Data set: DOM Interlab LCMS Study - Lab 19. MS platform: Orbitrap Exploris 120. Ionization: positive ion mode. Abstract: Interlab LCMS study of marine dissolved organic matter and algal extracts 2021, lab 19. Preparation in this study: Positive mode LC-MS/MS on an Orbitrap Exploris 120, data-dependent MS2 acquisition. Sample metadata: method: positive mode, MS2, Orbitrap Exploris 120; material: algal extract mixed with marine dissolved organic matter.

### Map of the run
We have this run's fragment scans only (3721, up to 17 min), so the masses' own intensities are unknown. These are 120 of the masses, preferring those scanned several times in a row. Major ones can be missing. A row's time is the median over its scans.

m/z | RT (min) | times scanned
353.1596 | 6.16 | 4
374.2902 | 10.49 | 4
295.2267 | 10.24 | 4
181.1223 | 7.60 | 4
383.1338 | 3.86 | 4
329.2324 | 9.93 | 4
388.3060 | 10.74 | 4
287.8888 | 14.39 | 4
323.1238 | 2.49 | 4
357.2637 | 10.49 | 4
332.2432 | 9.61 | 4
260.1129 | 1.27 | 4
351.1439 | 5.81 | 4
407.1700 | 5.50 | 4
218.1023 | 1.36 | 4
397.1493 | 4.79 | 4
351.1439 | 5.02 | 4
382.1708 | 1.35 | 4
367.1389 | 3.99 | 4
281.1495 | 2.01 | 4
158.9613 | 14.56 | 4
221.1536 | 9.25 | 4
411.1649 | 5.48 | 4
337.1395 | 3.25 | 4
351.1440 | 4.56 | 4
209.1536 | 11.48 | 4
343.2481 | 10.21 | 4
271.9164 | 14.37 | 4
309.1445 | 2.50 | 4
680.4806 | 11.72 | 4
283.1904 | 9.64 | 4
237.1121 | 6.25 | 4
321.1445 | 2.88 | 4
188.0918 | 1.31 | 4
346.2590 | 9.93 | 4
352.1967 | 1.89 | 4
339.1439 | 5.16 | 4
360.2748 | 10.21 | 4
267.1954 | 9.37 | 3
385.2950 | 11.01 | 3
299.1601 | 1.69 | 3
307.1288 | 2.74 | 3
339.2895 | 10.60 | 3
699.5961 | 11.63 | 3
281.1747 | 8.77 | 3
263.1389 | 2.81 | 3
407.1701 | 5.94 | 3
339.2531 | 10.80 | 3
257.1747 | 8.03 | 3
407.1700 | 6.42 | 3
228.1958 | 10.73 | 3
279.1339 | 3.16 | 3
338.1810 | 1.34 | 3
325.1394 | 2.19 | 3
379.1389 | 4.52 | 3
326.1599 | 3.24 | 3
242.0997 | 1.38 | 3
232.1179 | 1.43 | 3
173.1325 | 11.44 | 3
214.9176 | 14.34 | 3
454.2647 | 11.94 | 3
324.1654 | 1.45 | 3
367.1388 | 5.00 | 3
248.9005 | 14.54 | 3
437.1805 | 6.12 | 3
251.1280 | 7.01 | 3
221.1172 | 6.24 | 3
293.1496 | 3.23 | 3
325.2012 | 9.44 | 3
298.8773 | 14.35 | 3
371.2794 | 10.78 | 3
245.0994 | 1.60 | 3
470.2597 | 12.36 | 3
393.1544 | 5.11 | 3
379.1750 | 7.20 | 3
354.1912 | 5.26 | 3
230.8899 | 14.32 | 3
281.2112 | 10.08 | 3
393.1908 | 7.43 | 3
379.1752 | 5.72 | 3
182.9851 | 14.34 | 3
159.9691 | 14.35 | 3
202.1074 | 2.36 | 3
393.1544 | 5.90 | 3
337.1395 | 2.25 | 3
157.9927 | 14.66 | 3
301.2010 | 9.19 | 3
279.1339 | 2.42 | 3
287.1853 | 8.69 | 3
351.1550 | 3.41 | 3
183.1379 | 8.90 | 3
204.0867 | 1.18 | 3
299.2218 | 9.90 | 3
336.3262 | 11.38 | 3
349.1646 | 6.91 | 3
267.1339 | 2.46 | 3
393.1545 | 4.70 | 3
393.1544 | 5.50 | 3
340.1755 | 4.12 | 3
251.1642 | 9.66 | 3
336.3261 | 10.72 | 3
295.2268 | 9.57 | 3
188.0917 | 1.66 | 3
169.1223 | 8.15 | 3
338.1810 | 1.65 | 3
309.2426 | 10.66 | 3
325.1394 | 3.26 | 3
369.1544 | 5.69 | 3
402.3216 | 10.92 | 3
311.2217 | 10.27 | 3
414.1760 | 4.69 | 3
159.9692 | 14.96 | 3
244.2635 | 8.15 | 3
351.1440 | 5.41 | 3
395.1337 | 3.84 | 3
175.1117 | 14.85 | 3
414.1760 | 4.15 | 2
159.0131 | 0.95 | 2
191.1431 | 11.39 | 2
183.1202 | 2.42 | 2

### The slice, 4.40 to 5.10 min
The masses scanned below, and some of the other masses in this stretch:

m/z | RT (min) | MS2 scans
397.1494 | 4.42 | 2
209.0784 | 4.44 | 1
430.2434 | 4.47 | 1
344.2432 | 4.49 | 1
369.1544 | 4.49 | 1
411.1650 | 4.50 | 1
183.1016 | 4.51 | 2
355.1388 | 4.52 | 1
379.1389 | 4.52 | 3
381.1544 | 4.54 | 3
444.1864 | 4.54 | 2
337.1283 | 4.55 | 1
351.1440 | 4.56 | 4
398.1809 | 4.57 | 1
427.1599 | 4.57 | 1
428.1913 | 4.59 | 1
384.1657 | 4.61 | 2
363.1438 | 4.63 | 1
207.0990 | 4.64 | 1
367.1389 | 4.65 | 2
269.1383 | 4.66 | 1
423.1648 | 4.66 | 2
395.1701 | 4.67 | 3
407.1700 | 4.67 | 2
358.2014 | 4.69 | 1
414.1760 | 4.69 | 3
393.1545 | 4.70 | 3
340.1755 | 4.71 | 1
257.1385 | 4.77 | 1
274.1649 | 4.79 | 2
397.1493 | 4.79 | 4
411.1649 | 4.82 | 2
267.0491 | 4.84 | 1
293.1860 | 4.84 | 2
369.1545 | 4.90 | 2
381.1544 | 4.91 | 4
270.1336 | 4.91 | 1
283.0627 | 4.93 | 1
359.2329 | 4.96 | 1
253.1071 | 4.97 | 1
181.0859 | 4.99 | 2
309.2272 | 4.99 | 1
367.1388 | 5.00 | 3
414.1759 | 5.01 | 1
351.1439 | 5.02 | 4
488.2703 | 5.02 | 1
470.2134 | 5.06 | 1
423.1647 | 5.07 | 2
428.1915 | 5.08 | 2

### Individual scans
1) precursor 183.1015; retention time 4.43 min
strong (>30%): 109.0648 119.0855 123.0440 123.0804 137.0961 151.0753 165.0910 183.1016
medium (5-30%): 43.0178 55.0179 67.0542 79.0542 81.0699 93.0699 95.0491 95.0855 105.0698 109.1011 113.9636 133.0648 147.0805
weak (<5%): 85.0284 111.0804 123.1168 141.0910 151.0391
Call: Ion formula C10H15O3+; adduct and structure open.
Assigned peaks:
  43.0178 = C2H3O+
  55.0179 = C3H3O+
  67.0542 = C5H7+
  79.0542 = C6H7+
  81.0699 = C6H9+
  85.0284 = C4H5O2+
  93.0699 = C7H9+
  95.0491 = C6H7O+
  95.0855 = C7H11+
  105.0698 = C8H9+
  109.0648 = C7H9O+
  109.1011 = C8H13+
  111.0804 = C7H11O+
  119.0855 = C9H11+
  123.0440 = C7H7O2+
  133.0648 = C9H9O+
  137.0961 = C9H13O+
  141.0910 = C8H13O2+
  147.0805 = C10H11O+
  151.0753 = C9H11O2+
  165.0910 = C10H13O2+
  183.1016 = C10H15O3+ (precursor)

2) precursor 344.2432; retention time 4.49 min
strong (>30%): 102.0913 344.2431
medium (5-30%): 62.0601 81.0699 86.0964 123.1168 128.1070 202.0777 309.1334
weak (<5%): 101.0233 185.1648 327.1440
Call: Ion C18H34NO5+, likely [M+H]+ of C18H33NO5; structure open. Likely class: Fatty Acyls.
Assigned peaks:
  62.0601 = C2H8NO+
  81.0699 = C6H9+
  86.0964 = C5H12N+
  101.0233 = C4H5O3+
  102.0913 = C5H12NO+
  123.1168 = C9H15+
  128.1070 = C7H14NO+
  344.2431 = C18H34NO5+ (precursor)
Structure candidates for C18H33NO5 [M+H]+, most likely first:
  CCCOC(=O)CCC(=O)OC1CC(C)(C)N(CCO)C(C)(C)C1 (in silico): 7%
  CC(C)OC(=O)CCC(=O)OC1CC(C)(C)N(CCO)C(C)(C)C1 (in silico): 4%
  none of these: 89%

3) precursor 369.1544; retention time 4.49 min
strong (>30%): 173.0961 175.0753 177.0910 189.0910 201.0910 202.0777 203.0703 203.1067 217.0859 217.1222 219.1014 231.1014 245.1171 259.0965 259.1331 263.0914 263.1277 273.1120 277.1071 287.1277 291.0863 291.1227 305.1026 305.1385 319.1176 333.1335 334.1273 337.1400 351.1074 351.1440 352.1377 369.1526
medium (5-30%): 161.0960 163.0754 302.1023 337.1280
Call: Ion C18H25O8+, likely [M+H]+ of C18H24O8; structure open.
Assigned peaks:
  161.0960 = C11H13O+
  163.0754 = C10H11O2+
  173.0961 = C12H13O+
  175.0753 = C11H11O2+
  177.0910 = C11H13O2+
  189.0910 = C12H13O2+
  201.0910 = C13H13O2+
  203.0703 = C12H11O3+
  203.1067 = C13H15O2+
  217.0859 = C13H13O3+
  217.1222 = C14H17O2+
  219.1014 = C13H15O3+
  231.1014 = C14H15O3+
  245.1171 = C15H17O3+
  259.0965 = C15H15O4+
  259.1331 = C16H19O3+
  263.0914 = C14H15O5+
  263.1277 = C15H19O4+
  273.1120 = C16H17O4+
  277.1071 = C15H17O5+
  287.1277 = C17H19O4+
  291.0863 = C15H15O6+
  291.1227 = C16H19O5+
  305.1026 = C16H17O6+
  305.1385 = C17H21O5+
  319.1176 = C17H19O6+
  333.1335 = C18H21O6+
  337.1280 = C17H21O7+
  351.1440 = C18H23O7+
  369.1526 = C18H25O8+ (precursor)

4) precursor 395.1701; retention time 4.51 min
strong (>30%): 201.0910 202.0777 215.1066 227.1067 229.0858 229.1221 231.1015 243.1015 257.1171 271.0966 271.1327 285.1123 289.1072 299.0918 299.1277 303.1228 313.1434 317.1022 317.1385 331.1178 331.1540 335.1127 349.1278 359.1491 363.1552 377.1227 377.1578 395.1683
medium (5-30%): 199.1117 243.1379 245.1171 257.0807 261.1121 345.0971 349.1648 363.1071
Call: Ion C20H27O8+, likely [M+H]+ of C20H26O8; structure open.
Assigned peaks:
  199.1117 = C14H15O+
  201.0910 = C13H13O2+
  215.1066 = C14H15O2+
  227.1067 = C15H15O2+
  229.0858 = C14H13O3+
  229.1221 = C15H17O2+
  231.1015 = C14H15O3+
  243.1015 = C15H15O3+
  243.1379 = C16H19O2+
  245.1171 = C15H17O3+
  257.1171 = C16H17O3+
  261.1121 = C15H17O4+
  271.1327 = C17H19O3+
  285.1123 = C17H17O4+
  289.1072 = C16H17O5+
  299.0918 = C17H15O5+
  299.1277 = C18H19O4+
  303.1228 = C17H19O5+
  313.1434 = C19H21O4+
  317.1022 = C17H17O6+
  317.1385 = C18H21O5+
  331.1178 = C18H19O6+
  331.1540 = C19H23O5+
  335.1127 = C17H19O7+
  349.1278 = C18H21O7+
  349.1648 = C19H25O6+
  359.1491 = C20H23O6+
  395.1683 = C20H27O8+ (precursor)

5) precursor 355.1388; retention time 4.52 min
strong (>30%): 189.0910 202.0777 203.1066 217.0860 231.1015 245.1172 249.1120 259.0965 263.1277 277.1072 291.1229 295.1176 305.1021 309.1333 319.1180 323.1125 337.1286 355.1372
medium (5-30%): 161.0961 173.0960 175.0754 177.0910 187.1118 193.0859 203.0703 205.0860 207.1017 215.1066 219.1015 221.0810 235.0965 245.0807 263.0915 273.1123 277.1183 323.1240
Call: Ion C17H23O8+, likely [M+H]+ of C17H22O8; structure open.
Assigned peaks:
  161.0961 = C11H13O+
  173.0960 = C12H13O+
  175.0754 = C11H11O2+
  177.0910 = C11H13O2+
  187.1118 = C13H15O+
  189.0910 = C12H13O2+
  193.0859 = C11H13O3+
  203.0703 = C12H11O3+
  203.1066 = C13H15O2+
  205.0860 = C12H13O3+
  207.1017 = C12H15O3+
  215.1066 = C14H15O2+
  217.0860 = C13H13O3+
  219.1015 = C13H15O3+
  221.0810 = C12H13O4+
  231.1015 = C14H15O3+
  235.0965 = C13H15O4+
  245.0807 = C14H13O4+
  245.1172 = C15H17O3+
  249.1120 = C14H17O4+
  259.0965 = C15H15O4+
  263.0915 = C14H15O5+
  263.1277 = C15H19O4+
  273.1123 = C16H17O4+
  277.1072 = C15H17O5+
  291.1229 = C16H19O5+
  295.1176 = C15H19O6+
  305.1021 = C16H17O6+
  309.1333 = C16H21O6+
  319.1180 = C17H19O6+
  323.1125 = C16H19O7+
  337.1286 = C17H21O7+
  355.1372 = C17H23O8+ (precursor)

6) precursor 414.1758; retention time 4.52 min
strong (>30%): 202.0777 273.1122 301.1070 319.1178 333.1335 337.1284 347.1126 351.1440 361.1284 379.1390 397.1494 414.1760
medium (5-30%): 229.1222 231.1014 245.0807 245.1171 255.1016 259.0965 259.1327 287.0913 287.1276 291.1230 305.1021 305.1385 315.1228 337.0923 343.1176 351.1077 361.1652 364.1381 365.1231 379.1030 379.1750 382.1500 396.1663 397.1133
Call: Ion formula C19H28NO9+; adduct and structure open.
Assigned peaks:
  229.1222 = C15H17O2+
  231.1014 = C14H15O3+
  245.1171 = C15H17O3+
  255.1016 = C16H15O3+
  259.1327 = C16H19O3+
  273.1122 = C16H17O4+
  287.0913 = C16H15O5+
  287.1276 = C17H19O4+
  291.1230 = C16H19O5+
  301.1070 = C17H17O5+
  305.1021 = C16H17O6+
  305.1385 = C17H21O5+
  315.1228 = C18H19O5+
  319.1178 = C17H19O6+
  333.1335 = C18H21O6+
  337.0923 = C16H17O8+
  337.1284 = C17H21O7+
  343.1176 = C19H19O6+
  347.1126 = C18H19O7+
  351.1077 = C17H19O8+
  351.1440 = C18H23O7+
  361.1284 = C19H21O7+
  364.1381 = C18H22NO7+
  365.1231 = C18H21O8+
  379.1390 = C19H23O8+
  382.1500 = C18H24NO8+
  396.1663 = C19H26NO8+
  397.1494 = C19H25O9+
  414.1760 = C19H28NO9+ (precursor)

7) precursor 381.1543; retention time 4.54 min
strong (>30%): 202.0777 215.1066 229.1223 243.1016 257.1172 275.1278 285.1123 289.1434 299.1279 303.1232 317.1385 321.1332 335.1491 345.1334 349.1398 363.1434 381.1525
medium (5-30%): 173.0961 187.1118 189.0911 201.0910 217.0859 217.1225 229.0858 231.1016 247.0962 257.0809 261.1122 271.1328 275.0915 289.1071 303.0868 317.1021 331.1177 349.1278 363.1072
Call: Ion formula C19H25O8+; adduct and structure open.
Assigned peaks:
  173.0961 = C12H13O+
  187.1118 = C13H15O+
  189.0911 = C12H13O2+
  201.0910 = C13H13O2+
  215.1066 = C14H15O2+
  217.0859 = C13H13O3+
  217.1225 = C14H17O2+
  229.0858 = C14H13O3+
  229.1223 = C15H17O2+
  231.1016 = C14H15O3+
  243.1016 = C15H15O3+
  247.0962 = C14H15O4+
  257.1172 = C16H17O3+
  261.1122 = C15H17O4+
  271.1328 = C17H19O3+
  275.0915 = C15H15O5+
  275.1278 = C16H19O4+
  285.1123 = C17H17O4+
  289.1071 = C16H17O5+
  289.1434 = C17H21O4+
  299.1279 = C18H19O4+
  303.0868 = C16H15O6+
  303.1232 = C17H19O5+
  317.1021 = C17H17O6+
  317.1385 = C18H21O5+
  321.1332 = C17H21O6+
  331.1177 = C18H19O6+
  335.1491 = C18H23O6+
  345.1334 = C19H21O6+
  349.1278 = C18H21O7+
  363.1434 = C19H23O7+
  381.1525 = C19H25O8+ (precursor)

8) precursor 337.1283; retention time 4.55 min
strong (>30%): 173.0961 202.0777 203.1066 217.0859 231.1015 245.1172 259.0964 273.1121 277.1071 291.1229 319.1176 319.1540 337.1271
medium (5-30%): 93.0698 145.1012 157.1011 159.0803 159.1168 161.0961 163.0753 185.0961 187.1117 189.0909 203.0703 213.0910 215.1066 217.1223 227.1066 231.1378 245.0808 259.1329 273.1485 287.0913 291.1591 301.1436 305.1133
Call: Comes out with scan 5, and together they fit one molecule, C17H22O8, as [M+H]+ there and [M+H-H2O]+ here. That would make the ion C17H21O7+.
Assigned peaks:
  93.0698 = C7H9+
  145.1012 = C11H13+
  157.1011 = C12H13+
  159.0803 = C11H11O+
  159.1168 = C12H15+
  161.0961 = C11H13O+
  163.0753 = C10H11O2+
  173.0961 = C12H13O+
  185.0961 = C13H13O+
  187.1117 = C13H15O+
  189.0909 = C12H13O2+
  203.0703 = C12H11O3+
  203.1066 = C13H15O2+
  213.0910 = C14H13O2+
  215.1066 = C14H15O2+
  217.0859 = C13H13O3+
  217.1223 = C14H17O2+
  227.1066 = C15H15O2+
  231.1015 = C14H15O3+
  231.1378 = C15H19O2+
  245.0808 = C14H13O4+
  245.1172 = C15H17O3+
  259.0964 = C15H15O4+
  259.1329 = C16H19O3+
  273.1121 = C16H17O4+
  277.1071 = C15H17O5+
  287.0913 = C16H15O5+
  291.1229 = C16H19O5+
  319.1176 = C17H19O6+
  337.1271 = C17H21O7+ (precursor)

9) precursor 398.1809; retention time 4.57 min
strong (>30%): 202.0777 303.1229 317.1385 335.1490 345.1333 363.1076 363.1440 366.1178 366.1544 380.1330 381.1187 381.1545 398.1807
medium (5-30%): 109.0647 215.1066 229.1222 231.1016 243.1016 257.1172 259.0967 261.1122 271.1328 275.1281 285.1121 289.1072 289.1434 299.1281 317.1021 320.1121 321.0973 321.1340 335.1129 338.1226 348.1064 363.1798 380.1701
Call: Ion formula C19H28NO8+; adduct and structure open.
Assigned peaks:
  109.0647 = C7H9O+
  215.1066 = C14H15O2+
  229.1222 = C15H17O2+
  231.1016 = C14H15O3+
  257.1172 = C16H17O3+
  261.1122 = C15H17O4+
  271.1328 = C17H19O3+
  275.1281 = C16H19O4+
  285.1121 = C17H17O4+
  289.1072 = C16H17O5+
  289.1434 = C17H21O4+
  299.1281 = C18H19O4+
  303.1229 = C17H19O5+
  317.1021 = C17H17O6+
  317.1385 = C18H21O5+
  320.1121 = C16H18NO6+
  321.0973 = C16H17O7+
  321.1340 = C17H21O6+
  335.1129 = C17H19O7+
  335.1490 = C18H23O6+
  338.1226 = C16H20NO7+
  345.1333 = C19H21O6+
  363.1440 = C19H23O7+
  366.1544 = C18H24NO7+
  380.1701 = C19H26NO7+
  381.1545 = C19H25O8+
  398.1807 = C19H28NO8+ (precursor)

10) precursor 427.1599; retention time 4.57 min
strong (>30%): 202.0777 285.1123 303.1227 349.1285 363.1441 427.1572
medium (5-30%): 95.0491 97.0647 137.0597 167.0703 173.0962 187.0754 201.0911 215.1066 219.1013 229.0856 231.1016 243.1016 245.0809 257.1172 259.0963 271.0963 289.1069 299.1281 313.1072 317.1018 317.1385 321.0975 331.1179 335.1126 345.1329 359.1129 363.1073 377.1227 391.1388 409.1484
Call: Ion formula C20H27O10+; adduct and structure open.
Assigned peaks:
  95.0491 = C6H7O+
  97.0647 = C6H9O+
  137.0597 = C8H9O2+
  167.0703 = C9H11O3+
  173.0962 = C12H13O+
  187.0754 = C12H11O2+
  201.0911 = C13H13O2+
  215.1066 = C14H15O2+
  219.1013 = C13H15O3+
  229.0856 = C14H13O3+
  231.1016 = C14H15O3+
  243.1016 = C15H15O3+
  245.0809 = C14H13O4+
  257.1172 = C16H17O3+
  259.0963 = C15H15O4+
  285.1123 = C17H17O4+
  289.1069 = C16H17O5+
  299.1281 = C18H19O4+
  303.1227 = C17H19O5+
  313.1072 = C18H17O5+
  317.1018 = C17H17O6+
  317.1385 = C18H21O5+
  321.0975 = C16H17O7+
  331.1179 = C18H19O6+
  335.1126 = C17H19O7+
  345.1329 = C19H21O6+
  349.1285 = C18H21O7+
  359.1129 = C19H19O7+
  363.1073 = C18H19O8+
  363.1441 = C19H23O7+
  377.1227 = C19H21O8+
  391.1388 = C20H23O8+
  409.1484 = C20H25O9+
  427.1572 = C20H27O10+ (precursor)

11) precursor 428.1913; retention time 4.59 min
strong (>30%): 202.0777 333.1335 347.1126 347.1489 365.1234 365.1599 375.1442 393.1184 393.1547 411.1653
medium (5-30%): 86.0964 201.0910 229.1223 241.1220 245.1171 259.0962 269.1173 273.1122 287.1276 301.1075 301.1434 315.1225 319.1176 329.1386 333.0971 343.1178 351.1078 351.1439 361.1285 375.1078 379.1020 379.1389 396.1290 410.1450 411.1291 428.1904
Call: Ion C20H30NO9+, likely [M+NH4]+ of C20H26O9; structure open.
Assigned peaks:
  201.0910 = C13H13O2+
  229.1223 = C15H17O2+
  245.1171 = C15H17O3+
  269.1173 = C17H17O3+
  287.1276 = C17H19O4+
  301.1075 = C17H17O5+
  301.1434 = C18H21O4+
  315.1225 = C18H19O5+
  319.1176 = C17H19O6+
  329.1386 = C19H21O5+
  333.0971 = C17H17O7+
  333.1335 = C18H21O6+
  343.1178 = C19H19O6+
  347.1126 = C18H19O7+
  347.1489 = C19H23O6+
  351.1078 = C17H19O8+
  351.1439 = C18H23O7+
  361.1285 = C19H21O7+
  365.1234 = C18H21O8+
  365.1599 = C19H25O7+
  375.1442 = C20H23O7+
  379.1389 = C19H23O8+
  393.1547 = C20H25O8+
  411.1653 = C20H27O9+
  428.1904 = C20H30NO9+ (precursor)

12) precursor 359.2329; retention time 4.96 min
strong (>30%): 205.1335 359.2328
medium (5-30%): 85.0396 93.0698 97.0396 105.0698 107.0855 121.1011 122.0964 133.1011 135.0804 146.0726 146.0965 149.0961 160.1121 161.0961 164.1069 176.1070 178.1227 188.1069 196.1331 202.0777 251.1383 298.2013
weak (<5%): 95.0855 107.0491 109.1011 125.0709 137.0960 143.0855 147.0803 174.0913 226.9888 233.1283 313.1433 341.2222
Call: Ion formula C21H31N2O3+; adduct and structure open.
Assigned peaks:
  85.0396 = C3H5N2O+
  93.0698 = C7H9+
  95.0855 = C7H11+
  97.0396 = C4H5N2O+
  105.0698 = C8H9+
  107.0491 = C7H7O+
  107.0855 = C8H11+
  109.1011 = C8H13+
  122.0964 = C8H12N+
  125.0709 = C6H9N2O+
  133.1011 = C10H13+
  135.0804 = C9H11O+
  137.0960 = C9H13O+
  143.0855 = C11H11+
  146.0965 = C10H12N+
  147.0803 = C10H11O+
  149.0961 = C10H13O+
  160.1121 = C11H14N+
  161.0961 = C11H13O+
  164.1069 = C10H14NO+
  174.0913 = C11H12NO+
  176.1070 = C11H14NO+
  178.1227 = C11H16NO+
  188.1069 = C12H14NO+
  196.1331 = C11H18NO2+
  205.1335 = C12H17N2O+
  233.1283 = C13H17N2O2+
  251.1383 = C13H19N2O3+
  341.2222 = C21H29N2O2+
  359.2328 = C21H31N2O3+ (precursor)

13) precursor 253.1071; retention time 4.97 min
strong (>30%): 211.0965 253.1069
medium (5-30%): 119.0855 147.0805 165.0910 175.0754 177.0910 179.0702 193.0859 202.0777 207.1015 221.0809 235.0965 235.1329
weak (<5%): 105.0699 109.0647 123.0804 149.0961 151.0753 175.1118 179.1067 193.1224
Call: Ion formula C13H17O5+; adduct and structure open.
Assigned peaks:
  105.0699 = C8H9+
  109.0647 = C7H9O+
  119.0855 = C9H11+
  147.0805 = C10H11O+
  149.0961 = C10H13O+
  151.0753 = C9H11O2+
  165.0910 = C10H13O2+
  175.0754 = C11H11O2+
  175.1118 = C12H15O+
  177.0910 = C11H13O2+
  179.0702 = C10H11O3+
  179.1067 = C11H15O2+
  193.0859 = C11H13O3+
  207.1015 = C12H15O3+
  211.0965 = C11H15O4+
  221.0809 = C12H13O4+
  235.0965 = C13H15O4+
  253.1069 = C13H17O5+ (precursor)

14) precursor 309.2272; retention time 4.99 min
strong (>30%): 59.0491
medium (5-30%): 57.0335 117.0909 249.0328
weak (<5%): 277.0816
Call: Ion C15H33O6+, likely [M+H]+ of C15H32O6; structure open.
Assigned peaks:
  57.0335 = C3H5O+
  59.0491 = C3H7O+
  117.0909 = C6H13O2+
Structure candidates for C15H32O6 [M+H]+, most likely first:
  PPG (5), CC(O)COC(C)COC(C)COC(C)COC(C)CO: 24%
  none of these: 76%

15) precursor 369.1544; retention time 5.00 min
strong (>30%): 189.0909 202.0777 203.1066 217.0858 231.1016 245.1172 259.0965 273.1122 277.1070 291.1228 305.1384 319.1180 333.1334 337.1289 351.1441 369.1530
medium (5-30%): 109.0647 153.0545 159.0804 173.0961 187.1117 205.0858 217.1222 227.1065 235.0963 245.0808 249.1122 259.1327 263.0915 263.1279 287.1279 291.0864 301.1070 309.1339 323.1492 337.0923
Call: Ion C18H25O8+, likely [M+H]+ of C18H24O8; structure open.
Assigned peaks:
  109.0647 = C7H9O+
  153.0545 = C8H9O3+
  159.0804 = C11H11O+
  173.0961 = C12H13O+
  187.1117 = C13H15O+
  189.0909 = C12H13O2+
  203.1066 = C13H15O2+
  205.0858 = C12H13O3+
  217.0858 = C13H13O3+
  217.1222 = C14H17O2+
  227.1065 = C15H15O2+
  231.1016 = C14H15O3+
  235.0963 = C13H15O4+
  245.1172 = C15H17O3+
  249.1122 = C14H17O4+
  259.0965 = C15H15O4+
  259.1327 = C16H19O3+
  263.0915 = C14H15O5+
  263.1279 = C15H19O4+
  273.1122 = C16H17O4+
  277.1070 = C15H17O5+
  287.1279 = C17H19O4+
  291.0864 = C15H15O6+
  291.1228 = C16H19O5+
  301.1070 = C17H17O5+
  305.1384 = C17H21O5+
  309.1339 = C16H21O6+
  319.1180 = C17H19O6+
  323.1492 = C17H23O6+
  333.1334 = C18H21O6+
  337.1289 = C17H21O7+
  351.1441 = C18H23O7+
  369.1530 = C18H25O8+ (precursor)

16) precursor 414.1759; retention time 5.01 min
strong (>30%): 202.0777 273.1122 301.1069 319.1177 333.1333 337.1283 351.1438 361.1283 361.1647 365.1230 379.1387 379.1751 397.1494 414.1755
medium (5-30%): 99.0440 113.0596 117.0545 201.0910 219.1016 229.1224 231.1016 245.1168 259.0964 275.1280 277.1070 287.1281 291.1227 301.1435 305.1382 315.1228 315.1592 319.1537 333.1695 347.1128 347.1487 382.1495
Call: Ion C19H28NO9+, likely [M+NH4]+ of C19H24O9; structure open.
Assigned peaks:
  99.0440 = C5H7O2+
  113.0596 = C6H9O2+
  117.0545 = C5H9O3+
  201.0910 = C13H13O2+
  219.1016 = C13H15O3+
  229.1224 = C15H17O2+
  231.1016 = C14H15O3+
  245.1168 = C15H17O3+
  273.1122 = C16H17O4+
  275.1280 = C16H19O4+
  277.1070 = C15H17O5+
  287.1281 = C17H19O4+
  291.1227 = C16H19O5+
  301.1069 = C17H17O5+
  301.1435 = C18H21O4+
  305.1382 = C17H21O5+
  315.1228 = C18H19O5+
  319.1177 = C17H19O6+
  319.1537 = C18H23O5+
  333.1333 = C18H21O6+
  337.1283 = C17H21O7+
  347.1128 = C18H19O7+
  351.1438 = C18H23O7+
  361.1283 = C19H21O7+
  365.1230 = C18H21O8+
  379.1387 = C19H23O8+
  382.1495 = C18H24NO8+
  397.1494 = C19H25O9+
  414.1755 = C19H28NO9+ (precursor)

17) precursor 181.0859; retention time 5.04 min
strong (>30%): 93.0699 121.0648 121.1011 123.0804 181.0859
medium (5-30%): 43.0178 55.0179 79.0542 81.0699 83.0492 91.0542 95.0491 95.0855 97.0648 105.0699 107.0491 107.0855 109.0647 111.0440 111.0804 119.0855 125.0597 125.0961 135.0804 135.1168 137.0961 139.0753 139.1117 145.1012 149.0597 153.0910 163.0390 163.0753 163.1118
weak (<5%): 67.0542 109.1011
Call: Ion formula C10H13O3+; adduct and structure open.
Assigned peaks:
  43.0178 = C2H3O+
  55.0179 = C3H3O+
  67.0542 = C5H7+
  79.0542 = C6H7+
  81.0699 = C6H9+
  83.0492 = C5H7O+
  91.0542 = C7H7+
  93.0699 = C7H9+
  95.0491 = C6H7O+
  95.0855 = C7H11+
  97.0648 = C6H9O+
  105.0699 = C8H9+
  107.0491 = C7H7O+
  107.0855 = C8H11+
  109.0647 = C7H9O+
  109.1011 = C8H13+
  111.0440 = C6H7O2+
  111.0804 = C7H11O+
  119.0855 = C9H11+
  121.0648 = C8H9O+
  125.0597 = C7H9O2+
  125.0961 = C8H13O+
  135.0804 = C9H11O+
  137.0961 = C9H13O+
  139.0753 = C8H11O2+
  149.0597 = C9H9O2+
  153.0910 = C9H13O2+
  163.0753 = C10H11O2+
  181.0859 = C10H13O3+ (precursor)

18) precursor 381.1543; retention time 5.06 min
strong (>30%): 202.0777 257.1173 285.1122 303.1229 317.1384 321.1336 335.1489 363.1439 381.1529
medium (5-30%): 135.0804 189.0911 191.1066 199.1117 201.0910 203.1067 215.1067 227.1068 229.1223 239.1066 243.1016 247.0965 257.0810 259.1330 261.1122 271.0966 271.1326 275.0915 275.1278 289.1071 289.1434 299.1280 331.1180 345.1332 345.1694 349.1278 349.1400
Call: Ion formula C19H25O8+; adduct and structure open.
Assigned peaks:
  135.0804 = C9H11O+
  189.0911 = C12H13O2+
  191.1066 = C12H15O2+
  199.1117 = C14H15O+
  201.0910 = C13H13O2+
  203.1067 = C13H15O2+
  215.1067 = C14H15O2+
  227.1068 = C15H15O2+
  229.1223 = C15H17O2+
  239.1066 = C16H15O2+
  243.1016 = C15H15O3+
  247.0965 = C14H15O4+
  257.1173 = C16H17O3+
  259.1330 = C16H19O3+
  261.1122 = C15H17O4+
  271.0966 = C16H15O4+
  271.1326 = C17H19O3+
  275.0915 = C15H15O5+
  275.1278 = C16H19O4+
  285.1122 = C17H17O4+
  289.1071 = C16H17O5+
  289.1434 = C17H21O4+
  299.1280 = C18H19O4+
  303.1229 = C17H19O5+
  317.1384 = C18H21O5+
  321.1336 = C17H21O6+
  331.1180 = C18H19O6+
  335.1489 = C18H23O6+
  345.1332 = C19H21O6+
  349.1278 = C18H21O7+
  363.1439 = C19H23O7+
  381.1529 = C19H25O8+ (precursor)

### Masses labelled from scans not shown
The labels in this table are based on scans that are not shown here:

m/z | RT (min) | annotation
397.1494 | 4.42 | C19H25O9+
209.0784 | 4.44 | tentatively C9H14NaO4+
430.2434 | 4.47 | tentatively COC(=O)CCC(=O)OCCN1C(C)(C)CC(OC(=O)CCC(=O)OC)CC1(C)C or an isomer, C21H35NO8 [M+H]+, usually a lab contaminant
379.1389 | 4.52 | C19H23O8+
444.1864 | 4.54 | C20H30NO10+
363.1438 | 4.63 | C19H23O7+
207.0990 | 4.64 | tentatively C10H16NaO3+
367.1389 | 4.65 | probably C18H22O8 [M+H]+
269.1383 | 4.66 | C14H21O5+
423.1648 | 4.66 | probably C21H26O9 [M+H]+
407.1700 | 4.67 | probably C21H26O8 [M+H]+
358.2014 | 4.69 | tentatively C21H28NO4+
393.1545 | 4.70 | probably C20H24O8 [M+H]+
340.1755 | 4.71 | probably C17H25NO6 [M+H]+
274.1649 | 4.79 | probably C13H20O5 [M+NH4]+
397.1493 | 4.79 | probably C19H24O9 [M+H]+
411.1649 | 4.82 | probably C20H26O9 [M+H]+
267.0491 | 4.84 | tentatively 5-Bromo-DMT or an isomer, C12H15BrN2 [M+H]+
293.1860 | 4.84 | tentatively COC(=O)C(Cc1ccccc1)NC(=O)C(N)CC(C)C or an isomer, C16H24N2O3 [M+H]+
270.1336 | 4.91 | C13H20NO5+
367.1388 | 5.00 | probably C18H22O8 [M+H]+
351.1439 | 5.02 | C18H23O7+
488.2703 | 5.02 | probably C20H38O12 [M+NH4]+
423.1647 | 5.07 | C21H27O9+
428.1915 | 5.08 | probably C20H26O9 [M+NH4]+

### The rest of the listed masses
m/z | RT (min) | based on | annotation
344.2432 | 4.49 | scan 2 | probably C18H33NO5 [M+H]+
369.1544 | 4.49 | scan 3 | probably C18H24O8 [M+H]+
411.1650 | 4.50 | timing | probably [M+H]+ of the molecule that gives 428.1913 (C20H26O9)
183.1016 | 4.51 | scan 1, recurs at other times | C10H15O3+ (perhaps background, or a peak's tail)
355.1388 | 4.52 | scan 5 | probably C17H22O8 [M+H]+
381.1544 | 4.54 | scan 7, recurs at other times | C19H25O8+ (perhaps background, or a peak's tail)
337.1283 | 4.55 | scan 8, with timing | probably [M+H-H2O]+ of the molecule that gives 355.1388 (C17H22O8)
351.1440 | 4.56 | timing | probably [M+H-H2O]+ of the molecule that gives 369.1544 (C18H24O8)
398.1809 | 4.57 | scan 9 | C19H28NO8+
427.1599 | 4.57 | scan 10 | C20H27O10+
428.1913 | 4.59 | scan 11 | probably C20H26O9 [M+NH4]+
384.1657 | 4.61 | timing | probably [M+NH4]+ of the molecule that gives 367.1389 (C18H22O8)
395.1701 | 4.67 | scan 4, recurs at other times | probably C20H26O8 [M+H]+ (perhaps background, or a peak's tail)
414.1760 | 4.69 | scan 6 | C19H28NO9+
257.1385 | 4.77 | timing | probably [M+H]+ of the molecule that gives 274.1649 (C13H20O5)
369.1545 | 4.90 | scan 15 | probably C18H24O8 [M+H]+
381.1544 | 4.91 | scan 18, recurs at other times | C19H25O8+ (perhaps background, or a peak's tail)
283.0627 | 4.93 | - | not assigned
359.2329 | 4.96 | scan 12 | C21H31N2O3+
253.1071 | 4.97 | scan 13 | C13H17O5+
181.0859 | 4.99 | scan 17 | C10H13O3+
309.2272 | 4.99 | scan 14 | probably C15H32O6 [M+H]+
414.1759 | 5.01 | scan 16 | probably C19H24O9 [M+NH4]+
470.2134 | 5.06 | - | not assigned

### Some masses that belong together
- At 4.49 min, 2 masses probably come from one molecule, C18H24O8: 369.1544 [M+H]+ and 351.1440 [M+H-H2O]+.
- At 4.52 min, 2 masses probably come from one molecule, C17H22O8: 355.1388 [M+H]+ and 337.1283 [M+H-H2O]+.
- At 4.59 min, 2 masses probably come from one molecule, C20H26O9: 428.1913 [M+NH4]+ and 411.1650 [M+H]+.
- At 4.65 min, 2 masses probably come from one molecule, C18H22O8: 367.1389 [M+H]+ and 384.1657 [M+NH4]+.
- At 4.79 min, 2 masses probably come from one molecule, C13H20O5: 274.1649 [M+NH4]+ and 257.1385 [M+H]+.